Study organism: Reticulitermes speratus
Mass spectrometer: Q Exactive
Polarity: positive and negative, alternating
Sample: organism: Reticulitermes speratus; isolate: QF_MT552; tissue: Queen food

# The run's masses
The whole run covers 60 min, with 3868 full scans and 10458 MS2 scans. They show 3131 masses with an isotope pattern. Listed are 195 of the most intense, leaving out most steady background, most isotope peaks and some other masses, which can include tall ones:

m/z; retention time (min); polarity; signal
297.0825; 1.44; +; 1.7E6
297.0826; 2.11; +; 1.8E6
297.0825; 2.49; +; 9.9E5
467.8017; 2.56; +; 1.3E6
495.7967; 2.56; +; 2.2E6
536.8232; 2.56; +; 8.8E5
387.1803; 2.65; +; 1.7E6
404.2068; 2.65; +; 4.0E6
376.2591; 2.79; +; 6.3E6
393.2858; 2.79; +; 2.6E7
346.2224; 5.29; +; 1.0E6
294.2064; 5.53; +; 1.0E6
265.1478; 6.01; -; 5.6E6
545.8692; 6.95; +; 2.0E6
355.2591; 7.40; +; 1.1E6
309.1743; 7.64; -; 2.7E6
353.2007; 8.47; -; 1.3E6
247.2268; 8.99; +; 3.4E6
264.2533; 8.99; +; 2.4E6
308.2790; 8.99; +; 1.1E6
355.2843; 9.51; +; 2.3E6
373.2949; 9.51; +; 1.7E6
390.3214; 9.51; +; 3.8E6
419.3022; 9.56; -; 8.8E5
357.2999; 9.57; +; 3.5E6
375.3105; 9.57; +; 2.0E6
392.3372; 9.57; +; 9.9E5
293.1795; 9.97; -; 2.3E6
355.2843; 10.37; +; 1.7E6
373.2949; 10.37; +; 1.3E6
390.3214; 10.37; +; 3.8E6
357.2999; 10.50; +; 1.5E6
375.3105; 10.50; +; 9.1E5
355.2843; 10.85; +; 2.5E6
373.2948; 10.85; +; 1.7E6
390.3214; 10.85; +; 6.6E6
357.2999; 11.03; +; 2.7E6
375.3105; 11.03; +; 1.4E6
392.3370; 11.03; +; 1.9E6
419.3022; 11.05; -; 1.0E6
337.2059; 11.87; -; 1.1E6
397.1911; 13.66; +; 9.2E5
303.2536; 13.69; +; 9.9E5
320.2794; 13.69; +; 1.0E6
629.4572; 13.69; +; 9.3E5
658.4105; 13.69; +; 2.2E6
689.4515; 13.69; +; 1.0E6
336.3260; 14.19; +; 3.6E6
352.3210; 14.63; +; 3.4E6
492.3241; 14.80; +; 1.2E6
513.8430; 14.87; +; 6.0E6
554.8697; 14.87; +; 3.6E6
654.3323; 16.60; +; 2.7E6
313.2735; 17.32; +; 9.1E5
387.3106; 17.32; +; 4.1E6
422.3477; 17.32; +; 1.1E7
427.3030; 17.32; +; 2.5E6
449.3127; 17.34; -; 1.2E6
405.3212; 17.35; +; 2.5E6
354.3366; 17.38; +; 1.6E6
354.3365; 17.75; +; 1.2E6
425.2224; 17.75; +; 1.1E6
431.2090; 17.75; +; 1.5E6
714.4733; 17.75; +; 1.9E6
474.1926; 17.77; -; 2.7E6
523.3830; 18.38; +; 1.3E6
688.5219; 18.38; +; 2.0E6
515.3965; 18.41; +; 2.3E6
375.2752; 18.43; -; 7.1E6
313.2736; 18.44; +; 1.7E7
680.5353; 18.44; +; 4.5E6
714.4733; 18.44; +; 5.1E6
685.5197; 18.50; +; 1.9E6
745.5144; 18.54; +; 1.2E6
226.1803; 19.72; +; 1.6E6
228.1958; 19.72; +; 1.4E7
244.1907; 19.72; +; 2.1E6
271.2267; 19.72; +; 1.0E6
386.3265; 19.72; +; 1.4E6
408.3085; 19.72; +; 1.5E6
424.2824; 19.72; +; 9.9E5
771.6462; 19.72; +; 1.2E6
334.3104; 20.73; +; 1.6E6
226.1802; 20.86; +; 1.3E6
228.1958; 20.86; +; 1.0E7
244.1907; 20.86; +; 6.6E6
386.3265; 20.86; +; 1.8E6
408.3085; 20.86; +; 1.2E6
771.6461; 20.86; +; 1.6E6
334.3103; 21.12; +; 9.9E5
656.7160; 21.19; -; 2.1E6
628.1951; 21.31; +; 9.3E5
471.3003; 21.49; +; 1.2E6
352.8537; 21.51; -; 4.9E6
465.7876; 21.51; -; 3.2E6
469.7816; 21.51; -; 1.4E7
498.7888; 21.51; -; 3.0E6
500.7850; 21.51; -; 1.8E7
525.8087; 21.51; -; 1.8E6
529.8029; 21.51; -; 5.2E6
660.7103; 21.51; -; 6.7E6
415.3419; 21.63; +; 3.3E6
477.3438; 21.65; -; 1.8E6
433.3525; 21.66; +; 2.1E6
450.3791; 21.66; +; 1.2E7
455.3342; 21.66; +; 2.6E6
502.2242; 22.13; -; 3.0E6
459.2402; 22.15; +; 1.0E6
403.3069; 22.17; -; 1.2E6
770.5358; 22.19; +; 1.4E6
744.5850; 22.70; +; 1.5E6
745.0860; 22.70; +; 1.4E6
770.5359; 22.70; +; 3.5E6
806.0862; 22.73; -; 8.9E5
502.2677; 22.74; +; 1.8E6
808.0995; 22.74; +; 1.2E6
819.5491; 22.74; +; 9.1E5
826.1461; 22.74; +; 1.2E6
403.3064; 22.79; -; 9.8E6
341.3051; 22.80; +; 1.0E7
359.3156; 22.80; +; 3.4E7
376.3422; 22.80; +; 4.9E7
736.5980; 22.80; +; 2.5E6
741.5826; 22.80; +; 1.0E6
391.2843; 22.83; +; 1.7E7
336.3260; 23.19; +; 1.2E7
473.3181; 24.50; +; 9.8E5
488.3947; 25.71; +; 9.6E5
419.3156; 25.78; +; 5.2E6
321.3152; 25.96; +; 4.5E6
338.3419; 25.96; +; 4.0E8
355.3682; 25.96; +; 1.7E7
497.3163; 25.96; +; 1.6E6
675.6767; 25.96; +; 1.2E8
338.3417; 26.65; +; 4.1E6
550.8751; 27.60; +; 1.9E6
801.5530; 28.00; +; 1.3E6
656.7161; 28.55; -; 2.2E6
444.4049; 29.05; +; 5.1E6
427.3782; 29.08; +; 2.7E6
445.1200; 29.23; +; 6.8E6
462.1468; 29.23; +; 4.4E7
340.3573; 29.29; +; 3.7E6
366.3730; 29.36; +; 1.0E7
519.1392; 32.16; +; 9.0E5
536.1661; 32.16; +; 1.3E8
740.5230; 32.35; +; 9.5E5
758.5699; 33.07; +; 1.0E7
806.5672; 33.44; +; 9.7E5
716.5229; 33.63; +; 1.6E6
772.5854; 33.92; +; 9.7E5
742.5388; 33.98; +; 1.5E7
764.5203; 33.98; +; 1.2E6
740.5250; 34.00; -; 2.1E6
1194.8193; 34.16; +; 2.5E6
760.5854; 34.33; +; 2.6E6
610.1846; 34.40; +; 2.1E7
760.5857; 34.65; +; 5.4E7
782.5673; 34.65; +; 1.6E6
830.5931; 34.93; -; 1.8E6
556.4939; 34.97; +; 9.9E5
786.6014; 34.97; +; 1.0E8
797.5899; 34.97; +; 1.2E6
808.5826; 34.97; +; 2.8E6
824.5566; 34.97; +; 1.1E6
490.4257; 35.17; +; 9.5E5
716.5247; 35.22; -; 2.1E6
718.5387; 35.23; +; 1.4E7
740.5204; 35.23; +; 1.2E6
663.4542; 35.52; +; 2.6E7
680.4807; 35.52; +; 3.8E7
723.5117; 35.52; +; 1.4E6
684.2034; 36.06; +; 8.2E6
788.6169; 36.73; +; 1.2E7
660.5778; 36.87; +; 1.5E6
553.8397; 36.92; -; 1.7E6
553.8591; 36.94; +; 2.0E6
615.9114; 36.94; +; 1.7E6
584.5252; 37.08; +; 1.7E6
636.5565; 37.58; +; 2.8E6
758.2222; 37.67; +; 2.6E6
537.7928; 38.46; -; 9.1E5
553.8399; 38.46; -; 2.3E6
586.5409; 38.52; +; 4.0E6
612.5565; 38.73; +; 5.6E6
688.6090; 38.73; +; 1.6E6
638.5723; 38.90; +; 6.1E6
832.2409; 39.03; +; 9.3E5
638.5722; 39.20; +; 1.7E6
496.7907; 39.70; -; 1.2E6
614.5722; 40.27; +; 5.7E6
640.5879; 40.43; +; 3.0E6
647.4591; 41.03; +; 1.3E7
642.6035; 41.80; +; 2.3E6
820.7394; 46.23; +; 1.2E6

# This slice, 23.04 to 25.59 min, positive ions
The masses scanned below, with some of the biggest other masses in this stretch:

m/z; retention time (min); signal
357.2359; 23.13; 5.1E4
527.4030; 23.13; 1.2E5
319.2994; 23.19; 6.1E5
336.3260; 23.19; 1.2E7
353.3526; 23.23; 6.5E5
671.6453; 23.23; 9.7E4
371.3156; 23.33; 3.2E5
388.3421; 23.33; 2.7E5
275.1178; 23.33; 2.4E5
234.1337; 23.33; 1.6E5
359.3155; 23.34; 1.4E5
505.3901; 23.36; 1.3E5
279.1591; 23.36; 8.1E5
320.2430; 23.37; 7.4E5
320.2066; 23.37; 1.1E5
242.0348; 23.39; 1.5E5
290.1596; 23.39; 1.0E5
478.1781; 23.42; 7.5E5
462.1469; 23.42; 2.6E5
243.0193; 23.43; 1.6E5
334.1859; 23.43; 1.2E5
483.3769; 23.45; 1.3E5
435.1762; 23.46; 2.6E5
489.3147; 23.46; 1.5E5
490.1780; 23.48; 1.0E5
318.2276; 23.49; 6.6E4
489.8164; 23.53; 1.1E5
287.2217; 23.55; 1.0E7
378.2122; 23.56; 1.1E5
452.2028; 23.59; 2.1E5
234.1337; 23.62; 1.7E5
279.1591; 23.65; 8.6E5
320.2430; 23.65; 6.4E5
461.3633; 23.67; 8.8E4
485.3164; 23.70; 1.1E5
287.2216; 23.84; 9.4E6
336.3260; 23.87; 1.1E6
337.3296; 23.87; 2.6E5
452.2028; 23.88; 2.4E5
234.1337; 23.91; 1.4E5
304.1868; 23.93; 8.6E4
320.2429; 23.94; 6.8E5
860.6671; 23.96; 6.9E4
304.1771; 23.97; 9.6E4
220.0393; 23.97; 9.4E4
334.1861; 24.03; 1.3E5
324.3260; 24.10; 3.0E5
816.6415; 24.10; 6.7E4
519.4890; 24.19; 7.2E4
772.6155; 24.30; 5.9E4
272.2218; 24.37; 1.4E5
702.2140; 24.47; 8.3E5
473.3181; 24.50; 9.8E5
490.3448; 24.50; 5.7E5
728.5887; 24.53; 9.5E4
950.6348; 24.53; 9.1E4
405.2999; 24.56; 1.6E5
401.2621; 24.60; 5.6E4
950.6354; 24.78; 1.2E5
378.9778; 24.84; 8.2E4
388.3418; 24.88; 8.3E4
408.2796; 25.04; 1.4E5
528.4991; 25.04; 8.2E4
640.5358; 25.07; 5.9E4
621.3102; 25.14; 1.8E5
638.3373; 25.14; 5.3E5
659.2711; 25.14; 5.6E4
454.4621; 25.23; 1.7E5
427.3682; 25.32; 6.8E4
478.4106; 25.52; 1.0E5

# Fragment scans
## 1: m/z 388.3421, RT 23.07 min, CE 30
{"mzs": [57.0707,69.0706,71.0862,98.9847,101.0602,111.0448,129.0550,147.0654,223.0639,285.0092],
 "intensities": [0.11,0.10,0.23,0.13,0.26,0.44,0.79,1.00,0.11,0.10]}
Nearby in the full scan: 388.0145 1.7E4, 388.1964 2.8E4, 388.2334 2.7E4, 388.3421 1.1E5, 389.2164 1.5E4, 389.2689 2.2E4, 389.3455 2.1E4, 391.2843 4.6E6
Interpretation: [M+NH4]+ of C22H42O4, probably Di(2-ethylhexyl) adipate, CCCCC(CC)COC(=O)CCCCC(=O)OCC(CC)CCCC. Confidence 0.76. Likely class: Fatty Acyls.
Candidates for C22H42O4 [M+NH4]+, with the chance of each:
Di(2-ethylhexyl) adipate, CCCCC(CC)COC(=O)CCCCC(=O)OCC(CC)CCCC 76%
something else 24%
Assigned peaks:
57.0707 C4H9+ from *CCCC
69.0706 C5H9+
71.0862 C5H11+
101.0602 C5H9O2+
111.0448 C6H7O2+
129.0550 C6H9O3+
147.0654 C6H11O4+

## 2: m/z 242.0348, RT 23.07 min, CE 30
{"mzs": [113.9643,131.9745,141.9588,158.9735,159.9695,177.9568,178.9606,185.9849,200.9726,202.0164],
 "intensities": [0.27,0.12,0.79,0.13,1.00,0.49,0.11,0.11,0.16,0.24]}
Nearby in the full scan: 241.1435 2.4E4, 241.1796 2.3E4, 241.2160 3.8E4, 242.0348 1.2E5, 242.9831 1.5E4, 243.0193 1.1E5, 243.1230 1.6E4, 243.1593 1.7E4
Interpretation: Likely inorganic or metal-containing ion. Confidence 0.80.

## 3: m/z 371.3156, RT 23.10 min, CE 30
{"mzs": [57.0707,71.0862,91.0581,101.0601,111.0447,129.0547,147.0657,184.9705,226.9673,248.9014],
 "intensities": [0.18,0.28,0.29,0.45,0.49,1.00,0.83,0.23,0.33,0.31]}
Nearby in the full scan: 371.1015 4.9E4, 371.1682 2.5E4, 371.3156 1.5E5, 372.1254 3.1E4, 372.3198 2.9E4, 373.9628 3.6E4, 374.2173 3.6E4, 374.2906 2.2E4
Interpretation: Comes out with scan 1, and together they fit one molecule, C22H42O4, as [M+NH4]+ there and [M+H]+ here. [M+H]+ of C22H42O4, probably Di(2-ethylhexyl) adipate, CCCCC(CC)COC(=O)CCCCC(=O)OCC(CC)CCCC. Confidence 0.86. Likely class: Fatty Acyls.
Candidates for C22H42O4 [M+H]+, with the chance of each:
Di(2-ethylhexyl) adipate, CCCCC(CC)COC(=O)CCCCC(=O)OCC(CC)CCCC 86%
something else 14%
Assigned peaks:
57.0707 C4H9+ from *CCCC
71.0862 C5H11+
101.0601 C5H9O2+
111.0447 C6H7O2+
129.0547 C6H9O3+
147.0657 C6H11O4+

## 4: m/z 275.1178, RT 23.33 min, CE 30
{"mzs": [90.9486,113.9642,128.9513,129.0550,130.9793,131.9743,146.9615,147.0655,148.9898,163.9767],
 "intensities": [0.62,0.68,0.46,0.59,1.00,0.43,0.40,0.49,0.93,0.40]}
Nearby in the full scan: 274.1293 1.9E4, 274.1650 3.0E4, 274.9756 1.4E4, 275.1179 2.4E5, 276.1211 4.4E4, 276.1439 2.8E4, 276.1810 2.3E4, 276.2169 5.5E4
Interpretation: Probably not a sample metabolite as such: iron adduct ion, FeC11H25NO3+. Confidence 0.91.

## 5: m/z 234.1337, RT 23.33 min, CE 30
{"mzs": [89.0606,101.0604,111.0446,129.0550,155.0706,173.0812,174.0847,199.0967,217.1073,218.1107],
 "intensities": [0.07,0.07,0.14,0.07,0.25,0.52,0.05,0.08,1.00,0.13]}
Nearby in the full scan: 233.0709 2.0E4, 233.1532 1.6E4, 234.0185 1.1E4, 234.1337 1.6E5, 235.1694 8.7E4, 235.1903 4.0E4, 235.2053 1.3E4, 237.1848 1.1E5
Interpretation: The ion is C10H20NO5+. Confidence 1.00.
Assigned peaks:
89.0606 C4H9O2+ (C6H11NO3 lost)
101.0604 C5H9O2+ (C5H11NO3 lost)
111.0446 C6H7O2+
129.0550 C6H9O3+ (C4H11NO2 lost)
155.0706 C8H11O3+
173.0812 C8H13O4+ (C2H7NO lost)
199.0967 C10H15O4+ (H2O + NH3 lost)
217.1073 C10H17O5+ (NH3 lost)

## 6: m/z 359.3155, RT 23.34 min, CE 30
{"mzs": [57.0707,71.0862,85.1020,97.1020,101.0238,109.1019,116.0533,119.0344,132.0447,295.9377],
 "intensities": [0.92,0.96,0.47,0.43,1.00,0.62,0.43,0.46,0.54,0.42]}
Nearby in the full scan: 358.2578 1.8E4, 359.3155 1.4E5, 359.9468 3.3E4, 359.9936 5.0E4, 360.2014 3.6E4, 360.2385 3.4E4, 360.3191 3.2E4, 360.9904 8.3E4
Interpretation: The ion is C21H43O4+. Confidence 0.99.
Assigned peaks:
57.0707 C4H9+
71.0862 C5H11+
85.1020 C6H13+
97.1020 C7H13+
101.0238 C4H5O3+
109.1019 C8H13+
119.0344 C4H7O4+

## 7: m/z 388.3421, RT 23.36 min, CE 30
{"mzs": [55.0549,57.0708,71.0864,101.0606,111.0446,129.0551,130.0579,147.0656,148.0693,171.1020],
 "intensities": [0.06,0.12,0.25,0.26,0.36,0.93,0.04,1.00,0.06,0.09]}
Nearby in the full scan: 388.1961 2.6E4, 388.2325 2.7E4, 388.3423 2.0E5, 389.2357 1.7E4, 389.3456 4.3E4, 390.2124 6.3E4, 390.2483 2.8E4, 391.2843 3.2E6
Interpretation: [M+NH4]+ of C22H42O4, probably Di(2-ethylhexyl) adipate, CCCCC(CC)COC(=O)CCCCC(=O)OCC(CC)CCCC. Confidence 0.77.
Candidates for C22H42O4 [M+NH4]+, with the chance of each:
Di(2-ethylhexyl) adipate, CCCCC(CC)COC(=O)CCCCC(=O)OCC(CC)CCCC 77%
something else 23%
Assigned peaks:
55.0549 C4H7+
57.0708 C4H9+ from *CCCC
71.0864 C5H11+
101.0606 C5H9O2+
111.0446 C6H7O2+
129.0551 C6H9O3+
147.0656 C6H11O4+
171.1020 C9H15O3+

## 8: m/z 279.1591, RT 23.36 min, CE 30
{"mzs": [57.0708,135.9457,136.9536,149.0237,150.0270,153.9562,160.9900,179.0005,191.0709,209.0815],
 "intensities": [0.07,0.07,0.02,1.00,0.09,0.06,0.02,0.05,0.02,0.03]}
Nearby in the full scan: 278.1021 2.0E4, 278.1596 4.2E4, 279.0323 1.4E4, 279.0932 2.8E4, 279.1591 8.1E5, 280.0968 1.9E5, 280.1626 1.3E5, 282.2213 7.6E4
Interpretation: C16H23O4+; most likely C16H22O4 as [M+H]+. No structure assigned. Confidence 0.93. Likely class: Benzene and substituted derivatives. This scan alone may not settle the call.
Assigned peaks:
57.0708 C4H9+
149.0237 C8H5O3+ (C8H18O lost)

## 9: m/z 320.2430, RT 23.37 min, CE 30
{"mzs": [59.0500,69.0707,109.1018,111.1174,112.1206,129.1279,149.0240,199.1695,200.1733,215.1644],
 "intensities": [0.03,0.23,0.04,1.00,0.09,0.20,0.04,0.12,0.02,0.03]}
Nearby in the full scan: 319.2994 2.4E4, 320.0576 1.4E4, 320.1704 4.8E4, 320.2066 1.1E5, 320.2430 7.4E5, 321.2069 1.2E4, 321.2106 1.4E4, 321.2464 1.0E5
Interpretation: C16H34NO5+; most likely C16H30O5 as [M+NH4]+. No structure assigned. Confidence 0.96.
Assigned peaks:
69.0707 C5H9+
111.1174 C8H15+
129.1279 C8H17O+ (C8H17NO4 lost)
199.1695 C12H23O2+ (C4H11NO3 lost)

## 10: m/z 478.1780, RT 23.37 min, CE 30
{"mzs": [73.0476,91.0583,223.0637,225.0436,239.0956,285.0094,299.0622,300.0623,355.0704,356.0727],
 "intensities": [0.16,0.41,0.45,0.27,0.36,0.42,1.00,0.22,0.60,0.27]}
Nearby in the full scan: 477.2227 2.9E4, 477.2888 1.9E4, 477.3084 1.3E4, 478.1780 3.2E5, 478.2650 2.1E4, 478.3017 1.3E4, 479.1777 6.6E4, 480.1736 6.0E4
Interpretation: Likely siloxane background ion. Confidence 0.95.

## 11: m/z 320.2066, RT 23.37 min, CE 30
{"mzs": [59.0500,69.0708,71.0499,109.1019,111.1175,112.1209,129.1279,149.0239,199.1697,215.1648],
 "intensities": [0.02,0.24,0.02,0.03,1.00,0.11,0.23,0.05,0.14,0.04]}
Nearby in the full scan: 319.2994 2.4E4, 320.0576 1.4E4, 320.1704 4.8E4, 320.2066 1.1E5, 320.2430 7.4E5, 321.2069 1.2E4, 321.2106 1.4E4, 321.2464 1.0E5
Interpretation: C15H30NO6+; most likely C15H26O6 as [M+NH4]+. No structure assigned. Confidence 0.78. The spectrum may be mixed.
Assigned peaks:
69.0708 C5H9+
111.1175 C8H15+
129.1279 C8H17O+ (C7H13NO5 lost)
149.0239 C8H5O3+
199.1697 C12H23O2+ (C3H7NO4 lost)

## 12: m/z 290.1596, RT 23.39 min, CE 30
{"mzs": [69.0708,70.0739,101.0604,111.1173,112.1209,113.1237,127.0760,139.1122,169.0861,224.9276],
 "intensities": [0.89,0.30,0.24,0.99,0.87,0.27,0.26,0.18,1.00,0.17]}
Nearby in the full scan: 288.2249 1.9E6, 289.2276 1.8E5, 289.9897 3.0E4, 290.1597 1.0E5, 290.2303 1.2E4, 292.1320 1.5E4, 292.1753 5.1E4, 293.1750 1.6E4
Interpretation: Tentative composition C13H24NO6+. Confidence 0.64.
Assigned peaks:
69.0708 C5H9+
101.0604 C5H9O2+ (C8H15NO4 lost)
111.1173 C8H15+ (C5H9NO6 lost)
127.0760 C7H11O2+ (C6H13NO4 lost)
139.1122 C9H15O+ (C4H9NO5 lost)
169.0861 C9H13O3+ (C4H11NO3 lost)

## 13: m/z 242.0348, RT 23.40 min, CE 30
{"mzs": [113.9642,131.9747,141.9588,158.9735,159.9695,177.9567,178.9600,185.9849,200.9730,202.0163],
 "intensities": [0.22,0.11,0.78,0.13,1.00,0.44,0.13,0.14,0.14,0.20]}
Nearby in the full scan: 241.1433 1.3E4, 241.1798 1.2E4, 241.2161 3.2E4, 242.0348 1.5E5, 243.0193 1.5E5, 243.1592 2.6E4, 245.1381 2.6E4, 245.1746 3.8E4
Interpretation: Likely inorganic or metal-containing ion. Confidence 0.80.

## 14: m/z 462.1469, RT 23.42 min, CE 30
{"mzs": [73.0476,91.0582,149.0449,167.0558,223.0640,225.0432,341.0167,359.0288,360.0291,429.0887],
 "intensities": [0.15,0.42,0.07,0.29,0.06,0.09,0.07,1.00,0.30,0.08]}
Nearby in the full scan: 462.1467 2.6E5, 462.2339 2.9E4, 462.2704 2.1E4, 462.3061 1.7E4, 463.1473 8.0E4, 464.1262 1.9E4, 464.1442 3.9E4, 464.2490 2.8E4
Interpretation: Likely siloxane background ion. Confidence 0.95.

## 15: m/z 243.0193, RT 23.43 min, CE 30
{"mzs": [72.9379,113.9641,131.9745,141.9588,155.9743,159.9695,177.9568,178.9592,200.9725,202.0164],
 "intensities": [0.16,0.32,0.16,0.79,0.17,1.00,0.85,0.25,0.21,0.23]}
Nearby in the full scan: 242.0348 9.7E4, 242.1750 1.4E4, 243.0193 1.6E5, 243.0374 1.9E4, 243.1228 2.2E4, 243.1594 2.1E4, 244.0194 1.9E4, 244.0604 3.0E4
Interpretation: Likely inorganic or metal-containing ion. Confidence 0.80.

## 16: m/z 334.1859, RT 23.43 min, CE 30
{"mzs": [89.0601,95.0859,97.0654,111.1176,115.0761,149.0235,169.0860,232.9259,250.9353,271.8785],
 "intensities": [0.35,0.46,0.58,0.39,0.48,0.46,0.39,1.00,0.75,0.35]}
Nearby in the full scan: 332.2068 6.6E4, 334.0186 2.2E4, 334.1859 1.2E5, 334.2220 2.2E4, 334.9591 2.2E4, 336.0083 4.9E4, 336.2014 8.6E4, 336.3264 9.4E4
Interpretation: Tentative composition C15H28NO7+. The call may need more than this one scan. Confidence 0.82.
Assigned peaks:
89.0601 C4H9O2+
95.0859 C7H11+
97.0654 C6H9O+
111.1176 C8H15+
115.0761 C6H11O2+
149.0235 C8H5O3+
169.0860 C9H13O3+ (C6H15NO4 lost)

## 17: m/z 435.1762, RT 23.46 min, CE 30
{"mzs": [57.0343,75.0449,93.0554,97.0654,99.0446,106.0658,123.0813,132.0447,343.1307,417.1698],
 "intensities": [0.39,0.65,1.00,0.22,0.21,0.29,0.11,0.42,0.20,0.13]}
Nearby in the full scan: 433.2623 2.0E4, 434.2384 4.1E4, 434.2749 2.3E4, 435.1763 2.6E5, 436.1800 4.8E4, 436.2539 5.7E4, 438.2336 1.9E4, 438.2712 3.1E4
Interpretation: Tentative composition C21H27N2O8+. Confidence 0.63.
Candidates for C21H26N2O8 [M+H]+, with the chance of each:
O=C(Nc1ccc(Cc2ccc(NC(=O)OCC(O)CO)cc2)cc1)OCC(O)CO (in silico) 18%
something else 82%
Assigned peaks:
57.0343 C3H5O+
75.0449 C3H7O2+
93.0554 C3H9O3+
97.0654 C6H9O+
99.0446 C5H7O2+
106.0658 C7H8N+
123.0813 C8H11O+
132.0447 C8H6NO+
343.1307 C18H19N2O5+ (C3H8O3 lost)

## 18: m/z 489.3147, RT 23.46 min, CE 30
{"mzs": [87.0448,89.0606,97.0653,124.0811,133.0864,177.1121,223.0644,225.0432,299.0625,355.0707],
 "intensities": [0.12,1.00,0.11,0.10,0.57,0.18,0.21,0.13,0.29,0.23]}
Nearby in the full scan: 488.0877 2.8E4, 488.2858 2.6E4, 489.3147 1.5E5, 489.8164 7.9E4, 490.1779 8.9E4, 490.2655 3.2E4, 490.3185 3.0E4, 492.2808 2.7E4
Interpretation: Formula: undetermined. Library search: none.

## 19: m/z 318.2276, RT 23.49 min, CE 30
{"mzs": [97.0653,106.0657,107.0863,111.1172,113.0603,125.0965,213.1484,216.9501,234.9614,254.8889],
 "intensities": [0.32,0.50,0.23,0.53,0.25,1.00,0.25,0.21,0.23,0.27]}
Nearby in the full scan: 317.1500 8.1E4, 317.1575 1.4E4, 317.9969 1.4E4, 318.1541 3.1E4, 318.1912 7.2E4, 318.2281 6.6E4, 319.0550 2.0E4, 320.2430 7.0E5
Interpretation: The ion is C16H32NO5+. Confidence 0.90.
Assigned peaks:
97.0653 C6H9O+
107.0863 C8H11+
111.1172 C8H15+
113.0603 C6H9O2+
125.0965 C8H13O+ (C8H19NO4 lost)
213.1484 C12H21O3+ (C4H11NO2 lost)

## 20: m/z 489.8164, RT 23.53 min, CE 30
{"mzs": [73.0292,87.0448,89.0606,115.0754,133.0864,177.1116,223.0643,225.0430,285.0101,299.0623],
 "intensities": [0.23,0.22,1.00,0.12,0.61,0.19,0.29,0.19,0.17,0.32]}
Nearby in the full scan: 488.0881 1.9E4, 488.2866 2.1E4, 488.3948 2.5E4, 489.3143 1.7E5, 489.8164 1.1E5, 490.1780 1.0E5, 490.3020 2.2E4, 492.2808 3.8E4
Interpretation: Formula: undetermined. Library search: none. The spectrum may be mixed.

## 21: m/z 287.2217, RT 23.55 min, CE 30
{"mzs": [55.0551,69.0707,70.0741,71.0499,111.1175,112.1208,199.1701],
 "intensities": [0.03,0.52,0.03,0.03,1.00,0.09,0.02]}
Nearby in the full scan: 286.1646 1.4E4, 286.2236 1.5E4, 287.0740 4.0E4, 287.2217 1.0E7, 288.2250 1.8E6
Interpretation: [M+H]+ of C16H30O4: 2,2,4-Trimethyl-1,3-pentadienol diisobutyrate, CC(C)C(=O)OCC(C)(C)C(OC(=O)C(C)C)C(C)C. Confidence 0.93. Likely class: Carboxylic acids and derivatives.
Candidates for C16H30O4 [M+H]+, with the chance of each:
2,2,4-Trimethyl-1,3-pentadienol diisobutyrate, CC(C)C(=O)OCC(C)(C)C(OC(=O)C(C)C)C(C)C 93%
something else 7%
Assigned peaks:
69.0707 C5H9+
111.1175 C8H15+ (C8H16O4 lost)

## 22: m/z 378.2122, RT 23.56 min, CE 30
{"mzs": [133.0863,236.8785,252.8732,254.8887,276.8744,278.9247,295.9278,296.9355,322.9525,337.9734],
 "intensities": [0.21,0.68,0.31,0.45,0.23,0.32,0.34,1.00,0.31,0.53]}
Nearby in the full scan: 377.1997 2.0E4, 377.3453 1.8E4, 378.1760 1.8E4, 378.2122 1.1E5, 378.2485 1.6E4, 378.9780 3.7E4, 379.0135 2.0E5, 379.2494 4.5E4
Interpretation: Tentative composition C17H32NO8+. The call may need more than this one scan. Much of the strong signal is not assigned to this ion.

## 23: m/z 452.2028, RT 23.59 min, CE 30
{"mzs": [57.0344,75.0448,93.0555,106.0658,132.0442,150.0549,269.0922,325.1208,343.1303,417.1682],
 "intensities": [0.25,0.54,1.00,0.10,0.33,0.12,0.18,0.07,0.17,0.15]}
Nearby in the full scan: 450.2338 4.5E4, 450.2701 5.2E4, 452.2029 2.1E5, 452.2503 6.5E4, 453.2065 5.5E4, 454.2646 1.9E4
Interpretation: C21H30N3O8+; most likely C21H26N2O8 as [M+NH4]+. No structure assigned. Confidence 0.95. Likely class: Benzene and substituted derivatives.
Candidates for C21H26N2O8 [M+NH4]+, with the chance of each:
O=C(Nc1ccc(Cc2ccc(NC(=O)OCC(O)CO)cc2)cc1)OCC(O)CO (in silico) 21%
O=C(Nc1ccc(Cc2ccc(NC(=O)OC(CO)CO)cc2)cc1)OC(CO)CO 6%
something else 73%
Assigned peaks:
57.0344 C3H5O+
75.0448 C3H7O2+
93.0555 C3H9O3+
106.0658 C7H8N+
132.0442 C8H6NO+
150.0549 C8H8NO2+
343.1303 C18H19N2O5+

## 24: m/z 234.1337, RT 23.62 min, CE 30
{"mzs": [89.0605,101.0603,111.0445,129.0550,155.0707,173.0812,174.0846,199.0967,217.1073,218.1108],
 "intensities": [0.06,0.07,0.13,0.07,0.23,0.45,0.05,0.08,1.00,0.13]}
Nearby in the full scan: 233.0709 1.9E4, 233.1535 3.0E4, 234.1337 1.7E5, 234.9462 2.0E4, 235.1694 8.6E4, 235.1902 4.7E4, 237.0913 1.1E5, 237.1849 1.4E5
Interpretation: The ion is C10H20NO5+. Confidence 1.00.
Assigned peaks:
89.0605 C4H9O2+ (C6H11NO3 lost)
101.0603 C5H9O2+ (C5H11NO3 lost)
111.0445 C6H7O2+
129.0550 C6H9O3+ (C4H11NO2 lost)
155.0707 C8H11O3+
173.0812 C8H13O4+ (C2H7NO lost)
199.0967 C10H15O4+ (H2O + NH3 lost)
217.1073 C10H17O5+ (NH3 lost)

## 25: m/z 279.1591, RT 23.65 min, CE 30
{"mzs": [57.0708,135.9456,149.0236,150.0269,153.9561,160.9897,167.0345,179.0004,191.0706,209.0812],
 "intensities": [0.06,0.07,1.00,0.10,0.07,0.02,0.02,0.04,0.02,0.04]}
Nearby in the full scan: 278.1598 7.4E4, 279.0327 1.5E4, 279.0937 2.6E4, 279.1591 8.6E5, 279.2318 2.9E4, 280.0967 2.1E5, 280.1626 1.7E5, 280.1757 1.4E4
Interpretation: C16H23O4+; most likely C16H22O4 as [M+H]+. No structure assigned. Confidence 1.00. Likely class: Benzene and substituted derivatives.
Assigned peaks:
57.0708 C4H9+
149.0236 C8H5O3+ (C8H18O lost)

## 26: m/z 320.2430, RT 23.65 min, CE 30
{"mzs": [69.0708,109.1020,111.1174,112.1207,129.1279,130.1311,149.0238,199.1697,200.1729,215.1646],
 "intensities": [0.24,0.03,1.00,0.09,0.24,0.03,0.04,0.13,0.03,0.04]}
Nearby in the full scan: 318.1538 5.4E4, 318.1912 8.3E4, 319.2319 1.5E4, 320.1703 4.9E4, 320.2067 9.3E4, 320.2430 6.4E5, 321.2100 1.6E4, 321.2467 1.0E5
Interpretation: C16H34NO5+; most likely C16H30O5 as [M+NH4]+. No structure assigned. Confidence 0.96.
Assigned peaks:
69.0708 C5H9+
111.1174 C8H15+
129.1279 C8H17O+ (C8H17NO4 lost)
199.1697 C12H23O2+ (C4H11NO3 lost)

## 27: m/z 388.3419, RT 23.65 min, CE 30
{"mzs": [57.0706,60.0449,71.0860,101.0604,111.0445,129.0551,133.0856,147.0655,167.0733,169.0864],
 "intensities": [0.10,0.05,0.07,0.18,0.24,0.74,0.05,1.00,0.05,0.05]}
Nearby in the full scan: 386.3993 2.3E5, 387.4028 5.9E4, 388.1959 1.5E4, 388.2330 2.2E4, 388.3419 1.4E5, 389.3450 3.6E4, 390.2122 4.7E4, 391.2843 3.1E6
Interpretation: The ion is C22H46NO4+. Confidence 1.00.
Assigned peaks:
57.0706 C4H9+
71.0860 C5H11+
101.0604 C5H9O2+
111.0445 C6H7O2+
129.0551 C6H9O3+
147.0655 C6H11O4+
169.0864 C9H13O3+

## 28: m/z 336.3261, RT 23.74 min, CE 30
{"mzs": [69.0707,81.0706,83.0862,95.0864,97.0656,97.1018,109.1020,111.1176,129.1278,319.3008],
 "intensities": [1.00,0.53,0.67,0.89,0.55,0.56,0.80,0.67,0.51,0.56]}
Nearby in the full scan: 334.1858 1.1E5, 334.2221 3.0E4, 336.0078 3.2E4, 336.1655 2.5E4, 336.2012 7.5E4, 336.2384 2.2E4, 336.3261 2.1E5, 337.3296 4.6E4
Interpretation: The ion is C22H42NO+. Confidence 0.99.
Assigned peaks:
69.0707 C5H9+
81.0706 C6H9+
83.0862 C6H11+
95.0864 C7H11+
97.0656 C6H9O+
97.1018 C7H13+
109.1020 C8H13+
111.1176 C8H15+
129.1278 C8H17O+
319.3008 C22H39O+ (NH3 lost)

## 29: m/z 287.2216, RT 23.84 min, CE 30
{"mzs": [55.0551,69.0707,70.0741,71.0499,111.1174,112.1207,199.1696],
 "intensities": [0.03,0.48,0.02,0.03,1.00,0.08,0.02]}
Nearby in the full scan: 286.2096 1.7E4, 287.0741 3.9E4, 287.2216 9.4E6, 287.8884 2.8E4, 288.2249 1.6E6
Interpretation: Putatively 2,2,4-Trimethyl-1,3-pentadienol diisobutyrate (C16H30O4, [M+H]+): CC(C)C(=O)OCC(C)(C)C(OC(=O)C(C)C)C(C)C.
Assigned peaks:
55.0551 C4H7+
69.0707 C5H9+
71.0499 C4H7O+ from *C(=O)C(C)C
111.1174 C8H15+ (C8H16O4 lost)

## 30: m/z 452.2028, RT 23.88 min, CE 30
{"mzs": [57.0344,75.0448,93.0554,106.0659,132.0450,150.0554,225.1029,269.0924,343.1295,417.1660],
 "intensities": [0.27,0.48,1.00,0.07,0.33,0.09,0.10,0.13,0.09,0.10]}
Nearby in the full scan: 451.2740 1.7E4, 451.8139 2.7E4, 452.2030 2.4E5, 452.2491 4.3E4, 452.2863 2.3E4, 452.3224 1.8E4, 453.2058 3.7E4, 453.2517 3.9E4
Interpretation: C21H30N3O8+; most likely C21H26N2O8 as [M+NH4]+. No structure assigned. Confidence 0.95.
Candidates for C21H26N2O8 [M+NH4]+, with the chance of each:
O=C(Nc1ccc(Cc2ccc(NC(=O)OCC(O)CO)cc2)cc1)OCC(O)CO (in silico) 21%
O=C(Nc1ccc(Cc2ccc(NC(=O)OC(CO)CO)cc2)cc1)OC(CO)CO 6%
something else 73%
Assigned peaks:
57.0344 C3H5O+
75.0448 C3H7O2+
93.0554 C3H9O3+
106.0659 C7H8N+
132.0450 C8H6NO+
150.0554 C8H8NO2+
225.1029 C14H13N2O+
343.1295 C18H19N2O5+
417.1660 C21H25N2O7+ (H2O + NH3 lost)

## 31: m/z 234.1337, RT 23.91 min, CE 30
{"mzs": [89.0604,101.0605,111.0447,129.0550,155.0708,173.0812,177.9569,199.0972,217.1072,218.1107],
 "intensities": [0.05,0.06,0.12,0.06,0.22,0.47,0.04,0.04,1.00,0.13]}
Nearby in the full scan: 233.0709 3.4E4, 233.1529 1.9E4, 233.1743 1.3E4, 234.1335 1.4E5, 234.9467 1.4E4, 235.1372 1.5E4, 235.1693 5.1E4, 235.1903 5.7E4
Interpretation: The ion is C10H20NO5+. Confidence 1.00.
Assigned peaks:
89.0604 C4H9O2+ (C6H11NO3 lost)
101.0605 C5H9O2+ (C5H11NO3 lost)
111.0447 C6H7O2+
129.0550 C6H9O3+ (C4H11NO2 lost)
155.0708 C8H11O3+
173.0812 C8H13O4+ (C2H7NO lost)
199.0972 C10H15O4+ (H2O + NH3 lost)
217.1072 C10H17O5+ (NH3 lost)

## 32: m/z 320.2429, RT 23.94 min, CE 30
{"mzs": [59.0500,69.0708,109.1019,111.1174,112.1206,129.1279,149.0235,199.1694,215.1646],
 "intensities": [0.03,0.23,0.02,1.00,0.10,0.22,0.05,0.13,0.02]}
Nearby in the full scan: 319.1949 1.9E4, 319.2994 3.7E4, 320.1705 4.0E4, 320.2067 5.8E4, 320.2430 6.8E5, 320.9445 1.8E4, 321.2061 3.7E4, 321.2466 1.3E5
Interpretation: C16H34NO5+; most likely C16H30O5 as [M+NH4]+. No structure assigned. Confidence 0.96.
Assigned peaks:
69.0708 C5H9+
111.1174 C8H15+
129.1279 C8H17O+ (C8H17NO4 lost)
199.1694 C12H23O2+ (C4H11NO3 lost)

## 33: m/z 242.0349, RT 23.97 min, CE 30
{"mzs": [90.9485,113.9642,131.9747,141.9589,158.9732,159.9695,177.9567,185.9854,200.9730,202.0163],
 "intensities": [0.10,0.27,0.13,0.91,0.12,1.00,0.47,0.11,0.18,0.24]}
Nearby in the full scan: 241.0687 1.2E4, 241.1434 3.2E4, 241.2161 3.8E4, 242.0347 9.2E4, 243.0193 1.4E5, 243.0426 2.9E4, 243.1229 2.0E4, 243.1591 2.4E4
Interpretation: Likely inorganic or metal-containing ion. Confidence 0.80.

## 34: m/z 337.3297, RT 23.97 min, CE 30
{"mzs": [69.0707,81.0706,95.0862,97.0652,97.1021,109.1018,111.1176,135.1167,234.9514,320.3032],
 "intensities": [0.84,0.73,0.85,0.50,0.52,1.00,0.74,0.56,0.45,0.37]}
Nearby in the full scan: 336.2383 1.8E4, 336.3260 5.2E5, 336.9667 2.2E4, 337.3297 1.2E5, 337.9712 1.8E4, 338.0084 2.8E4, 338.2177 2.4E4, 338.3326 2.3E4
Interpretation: Tentatively the lipid FA 22:2 amide (C22H41NO, [M+H]+). The selected precursor is its M+1 isotope peak. Confidence 0.53.

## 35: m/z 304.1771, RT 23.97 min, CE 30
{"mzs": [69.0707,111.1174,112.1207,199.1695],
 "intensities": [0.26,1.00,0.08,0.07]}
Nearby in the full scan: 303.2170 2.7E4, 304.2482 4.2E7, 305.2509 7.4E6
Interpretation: Tentative composition C15H22N5O2+. The call may need more than this one scan. Confidence 0.70. The spectrum may be mixed.
Candidates for C15H21N5O2 [M+H]+, with the chance of each:
N=C(N)NCCCC1NC(=O)C(Cc2ccccc2)NC1=O 48%
something else 52%
Assigned peaks:
69.0707 C5H9+
111.1174 C8H15+ (C7H7N5O2 lost)

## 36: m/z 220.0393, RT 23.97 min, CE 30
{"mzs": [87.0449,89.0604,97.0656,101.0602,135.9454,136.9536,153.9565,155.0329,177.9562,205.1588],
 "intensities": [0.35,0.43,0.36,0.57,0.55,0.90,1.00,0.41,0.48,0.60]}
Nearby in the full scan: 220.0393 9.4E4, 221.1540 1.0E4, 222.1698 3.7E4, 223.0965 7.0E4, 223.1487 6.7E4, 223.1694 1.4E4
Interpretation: Probably not a sample metabolite as such: iron adduct ion, FeC7H16O4+. This scan alone may not settle the call. Confidence 0.71.

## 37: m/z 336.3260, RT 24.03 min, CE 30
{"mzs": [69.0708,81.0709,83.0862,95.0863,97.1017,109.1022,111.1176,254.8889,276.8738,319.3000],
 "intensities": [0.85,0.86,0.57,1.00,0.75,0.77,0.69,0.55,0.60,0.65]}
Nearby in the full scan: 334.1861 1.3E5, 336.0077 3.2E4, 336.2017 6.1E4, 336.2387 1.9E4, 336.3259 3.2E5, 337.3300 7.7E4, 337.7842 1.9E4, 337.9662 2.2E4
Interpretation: Tentative composition C22H42NO+. Confidence 0.80.
Assigned peaks:
69.0708 C5H9+
81.0709 C6H9+
83.0862 C6H11+
95.0863 C7H11+
97.1017 C7H13+
109.1022 C8H13+
111.1176 C8H15+
319.3000 C22H39O+ (NH3 lost)

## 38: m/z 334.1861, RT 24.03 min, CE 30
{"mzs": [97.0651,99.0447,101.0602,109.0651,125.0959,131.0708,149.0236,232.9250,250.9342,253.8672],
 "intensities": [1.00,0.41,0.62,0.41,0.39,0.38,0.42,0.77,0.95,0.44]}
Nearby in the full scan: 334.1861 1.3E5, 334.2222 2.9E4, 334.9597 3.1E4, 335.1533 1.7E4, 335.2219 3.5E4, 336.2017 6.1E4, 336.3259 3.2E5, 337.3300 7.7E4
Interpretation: Tentative composition C15H28NO7+. The call may need more than this one scan. Confidence 0.83.
Assigned peaks:
97.0651 C6H9O+
99.0447 C5H7O2+
101.0602 C5H9O2+
109.0651 C7H9O+
125.0959 C8H13O+
131.0708 C6H11O3+
149.0236 C8H5O3+

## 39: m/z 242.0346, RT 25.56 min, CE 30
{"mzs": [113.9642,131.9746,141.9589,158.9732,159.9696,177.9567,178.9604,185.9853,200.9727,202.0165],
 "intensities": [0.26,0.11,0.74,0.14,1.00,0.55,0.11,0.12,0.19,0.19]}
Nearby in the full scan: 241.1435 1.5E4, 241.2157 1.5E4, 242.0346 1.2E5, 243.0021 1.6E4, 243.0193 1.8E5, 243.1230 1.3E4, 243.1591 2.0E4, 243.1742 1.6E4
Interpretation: Likely inorganic or metal-containing ion. Confidence 0.80.

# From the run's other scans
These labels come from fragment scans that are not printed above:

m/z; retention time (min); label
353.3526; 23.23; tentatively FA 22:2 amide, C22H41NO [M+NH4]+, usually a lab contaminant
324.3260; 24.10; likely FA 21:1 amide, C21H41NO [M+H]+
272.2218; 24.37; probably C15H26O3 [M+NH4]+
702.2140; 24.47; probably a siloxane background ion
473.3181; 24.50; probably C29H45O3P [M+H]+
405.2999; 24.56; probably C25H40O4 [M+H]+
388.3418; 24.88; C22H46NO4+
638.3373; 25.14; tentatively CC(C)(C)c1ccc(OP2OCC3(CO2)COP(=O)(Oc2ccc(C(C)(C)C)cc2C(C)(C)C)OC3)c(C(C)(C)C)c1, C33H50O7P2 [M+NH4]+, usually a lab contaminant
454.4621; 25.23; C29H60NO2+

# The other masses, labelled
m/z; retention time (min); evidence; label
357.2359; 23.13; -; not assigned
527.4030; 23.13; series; probably an ethoxylated polymer, one of a series with steps of C2H4O
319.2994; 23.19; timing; probably [M+H-NH3]+ of the molecule that gives 353.3526 (tentatively FA 22:2 amide), usually a lab contaminant
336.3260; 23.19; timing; probably [M+H]+ of the molecule that gives 353.3526 (tentatively FA 22:2 amide), usually a lab contaminant
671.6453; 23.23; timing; probably [2M+H]+ of the molecule that gives 353.3526 (tentatively FA 22:2 amide), usually a lab contaminant
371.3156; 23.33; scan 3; likely Di(2-ethylhexyl) adipate, C22H42O4 [M+H]+, usually a lab contaminant
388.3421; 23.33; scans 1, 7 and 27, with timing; probably [M+NH4]+ of the molecule that gives 371.3156 (likely Di(2-ethylhexyl) adipate), usually a lab contaminant
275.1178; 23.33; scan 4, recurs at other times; probably an iron adduct ion (perhaps background, or a peak's tail)
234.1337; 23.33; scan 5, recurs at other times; C10H20NO5+ (perhaps background, or a peak's tail)
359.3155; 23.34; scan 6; C21H43O4+
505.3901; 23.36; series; probably an ethoxylated polymer, one of a series with steps of C2H4O
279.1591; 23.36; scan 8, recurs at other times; probably C16H22O4 [M+H]+ (perhaps background, or a peak's tail)
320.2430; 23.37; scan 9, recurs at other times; probably C16H30O5 [M+NH4]+ (perhaps background, or a peak's tail)
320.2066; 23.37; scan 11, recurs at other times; probably C15H26O6 [M+NH4]+ (the spectrum may be mixed) (perhaps background, or a peak's tail)
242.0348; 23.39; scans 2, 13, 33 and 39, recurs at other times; probably an inorganic or metal-containing ion (perhaps background, or a peak's tail)
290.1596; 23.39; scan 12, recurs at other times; tentatively C13H24NO6+ (perhaps background, or a peak's tail)
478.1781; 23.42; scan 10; probably a siloxane background ion
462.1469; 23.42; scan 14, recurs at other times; probably a siloxane background ion (perhaps background, or a peak's tail)
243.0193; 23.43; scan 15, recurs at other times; probably an inorganic or metal-containing ion (perhaps background, or a peak's tail)
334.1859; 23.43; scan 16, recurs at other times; tentatively C15H28NO7+ (perhaps background, or a peak's tail)
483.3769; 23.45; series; probably an ethoxylated polymer, one of a series with steps of C2H4O
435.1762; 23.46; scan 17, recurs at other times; tentatively C21H27N2O8+ (perhaps background, or a peak's tail)
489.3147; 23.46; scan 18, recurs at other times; not assigned (perhaps background, or a peak's tail)
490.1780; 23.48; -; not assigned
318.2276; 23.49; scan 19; C16H32NO5+
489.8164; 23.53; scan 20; not assigned
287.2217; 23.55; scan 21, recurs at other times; 2,2,4-Trimethyl-1,3-pentadienol diisobutyrate, C16H30O4 [M+H]+, usually a lab contaminant (perhaps background, or a peak's tail)
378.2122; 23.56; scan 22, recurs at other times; tentatively C17H32NO8+ (the spectrum may be mixed) (perhaps background, or a peak's tail)
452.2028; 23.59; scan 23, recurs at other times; probably C21H26N2O8 [M+NH4]+ (perhaps background, or a peak's tail)
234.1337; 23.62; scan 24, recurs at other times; C10H20NO5+ (perhaps background, or a peak's tail)
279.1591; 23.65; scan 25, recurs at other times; probably C16H22O4 [M+H]+ (perhaps background, or a peak's tail)
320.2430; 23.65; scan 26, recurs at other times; probably C16H30O5 [M+NH4]+ (perhaps background, or a peak's tail)
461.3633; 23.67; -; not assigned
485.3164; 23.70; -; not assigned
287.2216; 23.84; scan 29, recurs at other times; putatively 2,2,4-Trimethyl-1,3-pentadienol diisobutyrate, C16H30O4 [M+H]+, usually a lab contaminant (perhaps background, or a peak's tail)
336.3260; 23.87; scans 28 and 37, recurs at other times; C22H42NO+ (perhaps background, or a peak's tail)
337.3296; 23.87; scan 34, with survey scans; probably an isotope peak of 336.3260
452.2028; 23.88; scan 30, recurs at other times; probably C21H26N2O8 [M+NH4]+ (perhaps background, or a peak's tail)
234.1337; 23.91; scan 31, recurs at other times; C10H20NO5+ (perhaps background, or a peak's tail)
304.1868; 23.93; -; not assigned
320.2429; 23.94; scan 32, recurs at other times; probably C16H30O5 [M+NH4]+ (perhaps background, or a peak's tail)
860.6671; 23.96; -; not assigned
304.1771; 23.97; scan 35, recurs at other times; tentatively C15H22N5O2+ (the spectrum may be mixed) (perhaps background, or a peak's tail)
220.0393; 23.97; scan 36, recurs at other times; probably an iron adduct ion (perhaps background, or a peak's tail)
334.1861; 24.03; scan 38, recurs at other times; tentatively C15H28NO7+ (perhaps background, or a peak's tail)
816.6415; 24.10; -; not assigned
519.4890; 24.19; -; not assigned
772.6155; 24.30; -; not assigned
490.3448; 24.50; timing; probably [M+NH4]+ of the molecule that gives 473.3181 (C29H45O3P)
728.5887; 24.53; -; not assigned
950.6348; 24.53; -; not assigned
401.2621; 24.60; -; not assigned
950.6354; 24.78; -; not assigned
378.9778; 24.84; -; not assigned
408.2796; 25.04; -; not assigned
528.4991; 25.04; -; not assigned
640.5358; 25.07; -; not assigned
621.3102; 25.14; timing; probably [M+H]+ of the molecule that gives 638.3373 (C33H50O7P2), usually a lab contaminant
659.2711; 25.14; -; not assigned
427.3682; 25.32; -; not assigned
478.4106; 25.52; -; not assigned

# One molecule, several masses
- At 23.23 min, 4 masses probably come from one molecule, tentatively FA 22:2 amide (C22H41NO), usually a lab contaminant: 353.3526 [M+NH4]+, 336.3260 [M+H]+, 671.6453 [2M+H]+ and 319.2994 [M+H-NH3]+.
- At 23.33 min, 2 masses probably come from one molecule, likely Di(2-ethylhexyl) adipate (C22H42O4), usually a lab contaminant: 371.3156 [M+H]+ and 388.3421 [M+NH4]+.
- At 24.50 min, 2 masses probably come from one molecule, C29H45O3P: 473.3181 [M+H]+ and 490.3448 [M+NH4]+.
- At 25.14 min, 2 masses probably come from one molecule, tentatively CC(C)(C)c1ccc(OP2OCC3(CO2)COP(=O)(Oc2ccc(C(C)(C)C)cc2C(C)(C)C)OC3)c(C(C)(C)C)c1 (C33H50O7P2), usually a lab contaminant: 638.3373 [M+NH4]+ and 621.3102 [M+H]+.